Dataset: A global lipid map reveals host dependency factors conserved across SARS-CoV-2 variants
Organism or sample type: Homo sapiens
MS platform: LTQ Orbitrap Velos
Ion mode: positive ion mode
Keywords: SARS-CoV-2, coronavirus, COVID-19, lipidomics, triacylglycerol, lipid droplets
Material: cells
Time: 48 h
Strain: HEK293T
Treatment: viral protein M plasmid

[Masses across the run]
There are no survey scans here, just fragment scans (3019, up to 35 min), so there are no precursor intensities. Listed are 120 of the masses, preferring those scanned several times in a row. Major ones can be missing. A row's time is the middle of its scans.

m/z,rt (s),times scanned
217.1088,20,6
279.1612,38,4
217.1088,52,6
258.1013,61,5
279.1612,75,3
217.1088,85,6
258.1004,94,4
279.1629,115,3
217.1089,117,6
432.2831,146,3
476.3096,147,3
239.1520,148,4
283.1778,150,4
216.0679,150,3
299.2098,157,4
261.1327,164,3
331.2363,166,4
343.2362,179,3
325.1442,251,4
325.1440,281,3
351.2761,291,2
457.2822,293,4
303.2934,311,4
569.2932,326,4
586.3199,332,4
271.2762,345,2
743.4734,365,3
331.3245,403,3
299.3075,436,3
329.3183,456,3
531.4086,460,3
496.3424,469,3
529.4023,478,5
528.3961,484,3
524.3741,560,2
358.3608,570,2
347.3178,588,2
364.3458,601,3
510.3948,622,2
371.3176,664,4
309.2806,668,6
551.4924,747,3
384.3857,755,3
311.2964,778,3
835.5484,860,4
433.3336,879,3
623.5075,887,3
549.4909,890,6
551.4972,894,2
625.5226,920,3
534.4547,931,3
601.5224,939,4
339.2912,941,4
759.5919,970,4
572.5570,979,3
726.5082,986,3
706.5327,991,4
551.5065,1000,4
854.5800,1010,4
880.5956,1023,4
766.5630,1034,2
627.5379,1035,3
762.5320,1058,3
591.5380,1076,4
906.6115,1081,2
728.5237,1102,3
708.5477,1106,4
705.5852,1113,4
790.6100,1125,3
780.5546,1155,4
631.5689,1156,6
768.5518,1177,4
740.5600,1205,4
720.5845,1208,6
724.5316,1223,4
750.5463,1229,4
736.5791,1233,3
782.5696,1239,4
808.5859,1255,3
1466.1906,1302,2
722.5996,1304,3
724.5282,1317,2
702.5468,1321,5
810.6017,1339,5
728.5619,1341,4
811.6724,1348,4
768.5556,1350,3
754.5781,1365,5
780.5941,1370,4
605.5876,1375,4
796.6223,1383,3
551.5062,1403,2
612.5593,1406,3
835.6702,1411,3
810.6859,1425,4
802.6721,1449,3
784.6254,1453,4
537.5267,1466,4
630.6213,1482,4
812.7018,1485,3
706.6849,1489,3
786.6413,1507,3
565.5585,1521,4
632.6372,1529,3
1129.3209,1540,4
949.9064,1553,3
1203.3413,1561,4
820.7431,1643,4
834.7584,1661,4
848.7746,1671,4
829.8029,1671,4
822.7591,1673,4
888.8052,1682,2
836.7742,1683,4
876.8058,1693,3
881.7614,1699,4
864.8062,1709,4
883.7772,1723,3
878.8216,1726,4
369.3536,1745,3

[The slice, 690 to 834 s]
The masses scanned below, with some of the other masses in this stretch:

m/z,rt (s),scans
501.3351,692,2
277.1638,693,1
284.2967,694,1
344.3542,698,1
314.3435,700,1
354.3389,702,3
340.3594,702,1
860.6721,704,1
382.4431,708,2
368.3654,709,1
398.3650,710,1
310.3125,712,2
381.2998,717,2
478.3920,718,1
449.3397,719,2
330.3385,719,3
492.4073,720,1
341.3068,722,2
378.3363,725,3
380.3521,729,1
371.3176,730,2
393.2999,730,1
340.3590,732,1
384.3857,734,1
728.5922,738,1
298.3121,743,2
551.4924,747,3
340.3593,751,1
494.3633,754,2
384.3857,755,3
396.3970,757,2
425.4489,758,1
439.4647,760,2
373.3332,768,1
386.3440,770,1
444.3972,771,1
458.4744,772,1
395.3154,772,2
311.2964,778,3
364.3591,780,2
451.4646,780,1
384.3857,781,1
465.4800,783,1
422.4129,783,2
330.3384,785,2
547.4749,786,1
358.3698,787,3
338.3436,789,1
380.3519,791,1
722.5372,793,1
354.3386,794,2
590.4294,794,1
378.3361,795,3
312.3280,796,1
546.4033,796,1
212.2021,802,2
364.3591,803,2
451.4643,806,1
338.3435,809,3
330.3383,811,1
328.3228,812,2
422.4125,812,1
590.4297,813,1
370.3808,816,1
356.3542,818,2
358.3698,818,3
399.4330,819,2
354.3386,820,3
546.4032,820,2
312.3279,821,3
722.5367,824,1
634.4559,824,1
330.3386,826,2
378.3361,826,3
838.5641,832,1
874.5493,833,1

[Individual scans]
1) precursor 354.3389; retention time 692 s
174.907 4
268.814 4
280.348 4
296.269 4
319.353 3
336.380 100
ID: Ion formula probably C22H44NO2+. A better scan would help confirm this. Much of the strong signal is not assigned to this ion.

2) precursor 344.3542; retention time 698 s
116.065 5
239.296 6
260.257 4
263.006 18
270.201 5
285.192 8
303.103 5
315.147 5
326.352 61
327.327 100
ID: The ion is C21H46NO2+.
Peak formulas, by exact mass:
327.327 = C21H43O2+ (NH3 lost)

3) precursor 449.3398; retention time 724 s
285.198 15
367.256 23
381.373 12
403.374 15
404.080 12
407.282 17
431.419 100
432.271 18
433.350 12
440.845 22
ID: Ion formula probably C26H45N2O4+. A better scan would help confirm this. Much of the strong signal is not assigned to this ion.

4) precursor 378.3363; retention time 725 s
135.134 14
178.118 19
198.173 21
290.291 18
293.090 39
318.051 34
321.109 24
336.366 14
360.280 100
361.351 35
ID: Ion formula probably C22H45NNaO2+. Another ion of the same compound would help confirm this. Much of the strong signal is not assigned to this ion.

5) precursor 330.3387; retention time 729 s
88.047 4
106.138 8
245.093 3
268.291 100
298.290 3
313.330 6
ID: Ion formula probably C20H44NO2+. Much of the strong signal is not assigned to this ion.

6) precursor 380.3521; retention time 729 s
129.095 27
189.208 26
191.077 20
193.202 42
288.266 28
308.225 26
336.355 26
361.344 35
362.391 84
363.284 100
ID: The ion is C22H47NNaO2+. Another ion of the same compound would help confirm this. Much of the strong signal is not assigned to this ion.

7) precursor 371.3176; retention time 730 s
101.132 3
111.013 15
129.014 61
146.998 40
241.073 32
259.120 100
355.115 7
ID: The ion is C22H43O4+. A better scan would help confirm this. Much of the strong signal is not assigned to this ion.

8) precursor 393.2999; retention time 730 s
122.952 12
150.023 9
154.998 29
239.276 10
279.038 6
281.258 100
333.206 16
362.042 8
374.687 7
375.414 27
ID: The ion is C22H42NaO4+. Another ion of the same compound would help confirm this. Much of the strong signal is not assigned to this ion.

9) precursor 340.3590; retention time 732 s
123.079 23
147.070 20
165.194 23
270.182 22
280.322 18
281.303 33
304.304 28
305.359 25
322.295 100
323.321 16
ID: Ion formula probably C22H46NO+. A better scan would help confirm this. Much of the strong signal is not assigned to this ion.

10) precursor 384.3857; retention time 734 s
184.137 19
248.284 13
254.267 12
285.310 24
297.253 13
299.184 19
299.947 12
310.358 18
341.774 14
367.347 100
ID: The ion is C24H50NO2+. Much of the strong signal is not assigned to this ion.

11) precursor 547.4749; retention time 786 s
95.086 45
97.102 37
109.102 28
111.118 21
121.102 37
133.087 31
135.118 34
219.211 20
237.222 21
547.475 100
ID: The ion is C35H63O4+.
Peak formulas, by exact mass:
95.086 = C7H11+
97.102 = C7H13+
109.102 = C8H13+
111.118 = C8H15+
121.102 = C9H13+
135.118 = C10H15+
219.211 = C16H27+
237.222 = C16H29O+
547.475 = precursor

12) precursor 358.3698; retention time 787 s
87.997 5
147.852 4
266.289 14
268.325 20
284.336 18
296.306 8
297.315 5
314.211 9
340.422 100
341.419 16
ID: Ion formula probably C22H48NO2+. Much of the strong signal is not assigned to this ion.

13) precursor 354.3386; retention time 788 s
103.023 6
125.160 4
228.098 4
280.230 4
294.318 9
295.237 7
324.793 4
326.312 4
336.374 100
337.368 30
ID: Ion formula probably C22H44NO2+. Much of the strong signal is not assigned to this ion.

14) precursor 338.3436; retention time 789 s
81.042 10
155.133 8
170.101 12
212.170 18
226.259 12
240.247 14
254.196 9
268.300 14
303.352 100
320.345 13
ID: The ion is C22H44NO+. A better scan would help confirm this. Much of the strong signal is not assigned to this ion.

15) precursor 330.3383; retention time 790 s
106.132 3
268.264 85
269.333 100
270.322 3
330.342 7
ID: The ion is C20H44NO2+. Much of the strong signal is not assigned to this ion.

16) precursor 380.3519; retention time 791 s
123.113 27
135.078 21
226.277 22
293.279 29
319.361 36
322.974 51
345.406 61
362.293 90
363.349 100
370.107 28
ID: Ion formula probably C22H47NNaO2+. Another ion of the same compound would help confirm this. Much of the strong signal is not assigned to this ion.

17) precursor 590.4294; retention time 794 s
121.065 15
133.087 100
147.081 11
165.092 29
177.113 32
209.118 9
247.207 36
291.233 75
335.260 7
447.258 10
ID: [M+NH4]+ of C31H56O9; a weak lead is CCCCCCCCCc1ccc(OCCOCCOCCOCCOCCOCCOCCOCCO)cc1 or something close to it.
Peak formulas, by exact mass:
121.065 = C8H9O+
147.081 = C10H11O+
165.092 = C10H13O2+
209.118 = C12H17O3+
247.207 = C17H27O+
291.233 = C19H31O2+
Chance of each structure for C31H56O9 [M+NH4]+:
CCCCCCCCCc1ccc(OCCOCCOCCOCCOCCOCCOCCOCCO)cc1 (0.34)
CCC(C)CCC(CC)c1ccc(OCCOCCOCCOCCOCCOCCOCCOCCO)cc1 (0.04)
CCCCCCC(C)(C)c1ccc(OCCOCCOCCOCCOCCOCCOCCOCCO)cc1 (0.04)
CCCCC(CCCC)c1ccc(OCCOCCOCCOCCOCCOCCOCCOCCO)cc1 (0.03)
other (0.55)

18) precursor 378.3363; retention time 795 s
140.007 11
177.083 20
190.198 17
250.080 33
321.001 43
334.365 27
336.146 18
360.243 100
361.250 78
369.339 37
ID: Ion formula probably C22H45NNaO2+. Another ion of the same compound would help confirm this. Much of the strong signal is not assigned to this ion.

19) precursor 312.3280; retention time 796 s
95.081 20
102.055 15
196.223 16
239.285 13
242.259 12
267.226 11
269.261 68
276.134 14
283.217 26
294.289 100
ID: Ion formula probably C20H42NO+. A better scan would help confirm this. Much of the strong signal is not assigned to this ion.

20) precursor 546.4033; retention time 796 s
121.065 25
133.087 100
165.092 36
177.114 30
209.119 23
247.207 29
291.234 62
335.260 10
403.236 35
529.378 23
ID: [M+NH4]+ of C29H52O8; a weak lead is CCCCCCCCCc1ccc(OCCOCCOCCOCCOCCOCCOCCO)cc1 or something close to it.
Peak formulas, by exact mass:
121.065 = C8H9O+
165.092 = C10H13O2+
209.119 = C12H17O3+
247.207 = C17H27O+
291.234 = C19H31O2+
403.236 = C20H35O8+ (C9H21N lost)
Chance of each structure for C29H52O8 [M+NH4]+:
CCCCCCCCCc1ccc(OCCOCCOCCOCCOCCOCCOCCO)cc1 (0.21)
CCCCCCC(C)(C)c1ccc(OCCOCCOCCOCCOCCOCCOCCO)cc1 (0.17)
other (0.62)

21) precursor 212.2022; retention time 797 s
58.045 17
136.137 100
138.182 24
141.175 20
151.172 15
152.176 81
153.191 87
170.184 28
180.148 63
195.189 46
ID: Ion formula probably C13H26NO+. Much of the strong signal is not assigned to this ion.

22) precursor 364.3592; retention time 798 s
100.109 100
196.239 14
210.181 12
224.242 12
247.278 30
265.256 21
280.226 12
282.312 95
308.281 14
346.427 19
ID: Ion formula probably C24H46NO+. A better scan would help confirm this. Much of the strong signal is not assigned to this ion.

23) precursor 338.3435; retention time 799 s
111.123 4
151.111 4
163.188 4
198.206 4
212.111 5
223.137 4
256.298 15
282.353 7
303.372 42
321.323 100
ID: The ion is C22H44NO+. A better scan would help confirm this. Much of the strong signal is not assigned to this ion.

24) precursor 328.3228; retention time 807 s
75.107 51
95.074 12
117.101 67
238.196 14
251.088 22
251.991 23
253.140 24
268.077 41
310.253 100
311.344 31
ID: Ion formula probably C20H42NO2+. Much of the strong signal is not assigned to this ion.

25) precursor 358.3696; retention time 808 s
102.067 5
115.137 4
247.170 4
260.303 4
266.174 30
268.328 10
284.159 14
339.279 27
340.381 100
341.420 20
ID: Ion formula probably C22H48NO2+. Much of the strong signal is not assigned to this ion.

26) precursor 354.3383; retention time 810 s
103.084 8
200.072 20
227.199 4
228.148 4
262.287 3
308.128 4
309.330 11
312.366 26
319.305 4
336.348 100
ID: Ion formula probably C22H44NO2+. A better scan would help confirm this. Much of the strong signal is not assigned to this ion.

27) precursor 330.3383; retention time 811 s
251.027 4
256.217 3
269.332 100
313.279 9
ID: The ion is C20H44NO2+. A better scan would help confirm this. Much of the strong signal is not assigned to this ion.

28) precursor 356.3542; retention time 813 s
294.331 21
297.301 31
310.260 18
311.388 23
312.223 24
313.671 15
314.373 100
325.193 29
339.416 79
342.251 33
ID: Ion formula probably C22H46NO2+. Much of the strong signal is not assigned to this ion.

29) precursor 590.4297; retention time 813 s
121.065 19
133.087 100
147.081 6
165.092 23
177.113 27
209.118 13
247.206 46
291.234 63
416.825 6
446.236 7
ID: [M+NH4]+ of C31H56O9; a weak lead is CCCCCCCCCc1ccc(OCCOCCOCCOCCOCCOCCOCCOCCO)cc1 or something close to it.
Peak formulas, by exact mass:
121.065 = C8H9O+
147.081 = C10H11O+
165.092 = C10H13O2+
209.118 = C12H17O3+
247.206 = C17H27O+
291.234 = C19H31O2+
Chance of each structure for C31H56O9 [M+NH4]+:
CCCCCCCCCc1ccc(OCCOCCOCCOCCOCCOCCOCCOCCO)cc1 (0.34)
CCC(C)CCC(CC)c1ccc(OCCOCCOCCOCCOCCOCCOCCOCCO)cc1 (0.04)
CCCCCCC(C)(C)c1ccc(OCCOCCOCCOCCOCCOCCOCCOCCO)cc1 (0.04)
CCCCC(CCCC)c1ccc(OCCOCCOCCOCCOCCOCCOCCOCCO)cc1 (0.03)
other (0.55)

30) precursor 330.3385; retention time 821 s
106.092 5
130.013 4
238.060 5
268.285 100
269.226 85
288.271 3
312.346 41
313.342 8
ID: Ion formula probably C20H44NO2+. Much of the strong signal is not assigned to this ion.

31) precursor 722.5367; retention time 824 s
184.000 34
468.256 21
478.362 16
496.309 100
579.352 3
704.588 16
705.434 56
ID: Ion formula probably C38H77NO9P+. A better scan would help confirm this. Much of the strong signal is not assigned to this ion.

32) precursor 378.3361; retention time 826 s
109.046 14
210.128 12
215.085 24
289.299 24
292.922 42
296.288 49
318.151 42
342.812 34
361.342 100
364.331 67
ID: Ion formula probably C22H45NNaO2+. Another ion of the same compound would help confirm this. Much of the strong signal is not assigned to this ion.

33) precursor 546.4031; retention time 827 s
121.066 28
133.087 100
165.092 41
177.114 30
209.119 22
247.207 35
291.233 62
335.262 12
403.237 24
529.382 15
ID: [M+NH4]+ of C29H52O8; a weak lead is CCCCCCCCCc1ccc(OCCOCCOCCOCCOCCOCCOCCO)cc1 or something close to it.
Peak formulas, by exact mass:
121.066 = C8H9O+
165.092 = C10H13O2+
209.119 = C12H17O3+
247.207 = C17H27O+
291.233 = C19H31O2+
Chance of each structure for C29H52O8 [M+NH4]+:
CCCCCCCCCc1ccc(OCCOCCOCCOCCOCCOCCOCCO)cc1 (0.21)
CCCCCCC(C)(C)c1ccc(OCCOCCOCCOCCOCCOCCOCCO)cc1 (0.17)
other (0.62)

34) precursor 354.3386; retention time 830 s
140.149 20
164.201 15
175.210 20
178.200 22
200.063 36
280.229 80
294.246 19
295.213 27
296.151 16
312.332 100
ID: Ion formula probably C22H44NO2+. Much of the strong signal is not assigned to this ion.

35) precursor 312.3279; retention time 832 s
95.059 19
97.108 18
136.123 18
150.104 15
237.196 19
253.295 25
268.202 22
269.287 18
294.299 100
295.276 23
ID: Ion formula probably C20H42NO+. A better scan would help confirm this. Much of the strong signal is not assigned to this ion.

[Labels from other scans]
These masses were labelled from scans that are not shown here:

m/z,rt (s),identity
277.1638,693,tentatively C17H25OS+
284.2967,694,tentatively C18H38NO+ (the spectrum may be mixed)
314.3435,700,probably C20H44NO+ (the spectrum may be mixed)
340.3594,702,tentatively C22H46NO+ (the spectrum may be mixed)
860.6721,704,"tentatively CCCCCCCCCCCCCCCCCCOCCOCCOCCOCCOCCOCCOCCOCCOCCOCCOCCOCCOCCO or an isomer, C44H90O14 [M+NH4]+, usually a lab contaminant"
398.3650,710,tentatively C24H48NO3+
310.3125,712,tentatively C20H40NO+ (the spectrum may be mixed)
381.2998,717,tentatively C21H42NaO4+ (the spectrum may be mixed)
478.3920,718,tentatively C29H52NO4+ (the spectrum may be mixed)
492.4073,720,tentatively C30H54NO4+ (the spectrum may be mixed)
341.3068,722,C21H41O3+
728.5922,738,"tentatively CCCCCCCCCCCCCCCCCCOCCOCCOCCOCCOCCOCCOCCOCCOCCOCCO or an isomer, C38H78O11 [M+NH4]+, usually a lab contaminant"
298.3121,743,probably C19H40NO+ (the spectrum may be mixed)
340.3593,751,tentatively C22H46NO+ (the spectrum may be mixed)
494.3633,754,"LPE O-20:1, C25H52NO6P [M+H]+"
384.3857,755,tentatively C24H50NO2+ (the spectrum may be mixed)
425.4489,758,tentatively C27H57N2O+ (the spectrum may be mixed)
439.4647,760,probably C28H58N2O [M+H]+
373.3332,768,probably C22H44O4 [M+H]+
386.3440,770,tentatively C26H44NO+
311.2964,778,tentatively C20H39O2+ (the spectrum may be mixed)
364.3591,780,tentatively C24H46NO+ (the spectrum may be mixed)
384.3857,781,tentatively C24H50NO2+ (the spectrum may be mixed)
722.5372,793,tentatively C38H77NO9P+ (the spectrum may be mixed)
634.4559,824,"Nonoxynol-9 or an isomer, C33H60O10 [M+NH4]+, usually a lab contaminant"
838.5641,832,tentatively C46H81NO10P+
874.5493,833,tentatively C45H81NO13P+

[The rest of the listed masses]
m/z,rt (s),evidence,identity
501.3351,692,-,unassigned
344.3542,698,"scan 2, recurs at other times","C21H46NO2+ (perhaps background, or a peak's tail)"
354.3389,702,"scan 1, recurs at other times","tentatively C22H44NO2+ (the spectrum may be mixed) (perhaps background, or a peak's tail)"
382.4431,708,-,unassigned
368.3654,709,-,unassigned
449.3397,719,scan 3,tentatively C26H45N2O4+ (the spectrum may be mixed)
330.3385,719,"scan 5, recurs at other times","tentatively C20H44NO2+ (the spectrum may be mixed) (perhaps background, or a peak's tail)"
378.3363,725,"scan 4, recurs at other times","tentatively C22H45NNaO2+ (the spectrum may be mixed) (perhaps background, or a peak's tail)"
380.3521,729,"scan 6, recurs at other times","probably C22H47NNaO2+ (the spectrum may be mixed) (perhaps background, or a peak's tail)"
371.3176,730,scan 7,probably C22H43O4+ (the spectrum may be mixed)
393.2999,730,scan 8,probably C22H42NaO4+ (the spectrum may be mixed)
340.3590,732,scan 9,tentatively C22H46NO+ (the spectrum may be mixed)
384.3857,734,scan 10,probably C24H50NO2+ (the spectrum may be mixed)
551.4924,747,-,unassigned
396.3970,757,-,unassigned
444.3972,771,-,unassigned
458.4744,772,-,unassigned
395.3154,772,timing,probably [M+Na]+ of the molecule that gives 373.3332 (C22H44O4)
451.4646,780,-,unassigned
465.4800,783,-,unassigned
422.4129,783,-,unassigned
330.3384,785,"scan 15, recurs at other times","probably C20H44NO2+ (the spectrum may be mixed) (perhaps background, or a peak's tail)"
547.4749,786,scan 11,C35H63O4+
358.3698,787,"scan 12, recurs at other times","tentatively C22H48NO2+ (the spectrum may be mixed) (perhaps background, or a peak's tail)"
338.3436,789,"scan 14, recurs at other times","probably C22H44NO+ (the spectrum may be mixed) (perhaps background, or a peak's tail)"
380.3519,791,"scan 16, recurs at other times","tentatively C22H47NNaO2+ (the spectrum may be mixed) (perhaps background, or a peak's tail)"
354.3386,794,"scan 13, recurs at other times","tentatively C22H44NO2+ (the spectrum may be mixed) (perhaps background, or a peak's tail)"
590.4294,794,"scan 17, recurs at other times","tentatively CCCCCCCCCc1ccc(OCCOCCOCCOCCOCCOCCOCCOCCO)cc1 or an isomer, C31H56O9 [M+NH4]+, usually a lab contaminant (perhaps background, or a peak's tail)"
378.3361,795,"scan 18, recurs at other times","tentatively C22H45NNaO2+ (the spectrum may be mixed) (perhaps background, or a peak's tail)"
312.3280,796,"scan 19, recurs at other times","tentatively C20H42NO+ (the spectrum may be mixed) (perhaps background, or a peak's tail)"
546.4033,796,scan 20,"tentatively CCCCCCCCCc1ccc(OCCOCCOCCOCCOCCOCCOCCO)cc1 or an isomer, C29H52O8 [M+NH4]+, usually a lab contaminant"
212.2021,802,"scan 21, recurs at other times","tentatively C13H26NO+ (the spectrum may be mixed) (perhaps background, or a peak's tail)"
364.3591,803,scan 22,tentatively C24H46NO+ (the spectrum may be mixed)
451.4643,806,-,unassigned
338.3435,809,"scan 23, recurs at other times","probably C22H44NO+ (the spectrum may be mixed) (perhaps background, or a peak's tail)"
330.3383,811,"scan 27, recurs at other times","probably C20H44NO2+ (the spectrum may be mixed) (perhaps background, or a peak's tail)"
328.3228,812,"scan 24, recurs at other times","tentatively C20H42NO2+ (the spectrum may be mixed) (perhaps background, or a peak's tail)"
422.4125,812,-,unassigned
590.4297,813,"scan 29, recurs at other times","tentatively CCCCCCCCCc1ccc(OCCOCCOCCOCCOCCOCCOCCOCCO)cc1 or an isomer, C31H56O9 [M+NH4]+, usually a lab contaminant (perhaps background, or a peak's tail)"
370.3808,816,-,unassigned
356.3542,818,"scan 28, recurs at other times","tentatively C22H46NO2+ (the spectrum may be mixed) (perhaps background, or a peak's tail)"
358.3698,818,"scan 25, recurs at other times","tentatively C22H48NO2+ (the spectrum may be mixed) (perhaps background, or a peak's tail)"
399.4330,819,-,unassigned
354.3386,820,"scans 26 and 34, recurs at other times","tentatively C22H44NO2+ (the spectrum may be mixed) (perhaps background, or a peak's tail)"
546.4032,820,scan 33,"tentatively CCCCCCCCCc1ccc(OCCOCCOCCOCCOCCOCCOCCO)cc1 or an isomer, C29H52O8 [M+NH4]+, usually a lab contaminant"
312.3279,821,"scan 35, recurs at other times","tentatively C20H42NO+ (the spectrum may be mixed) (perhaps background, or a peak's tail)"
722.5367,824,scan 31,tentatively C38H77NO9P+ (the spectrum may be mixed)
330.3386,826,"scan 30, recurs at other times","tentatively C20H44NO2+ (the spectrum may be mixed) (perhaps background, or a peak's tail)"
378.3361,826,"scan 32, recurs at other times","tentatively C22H45NNaO2+ (the spectrum may be mixed) (perhaps background, or a peak's tail)"

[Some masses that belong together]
- At 768 s, 2 masses probably come from one molecule, C22H44O4: 373.3332 [M+H]+ and 395.3154 [M+Na]+.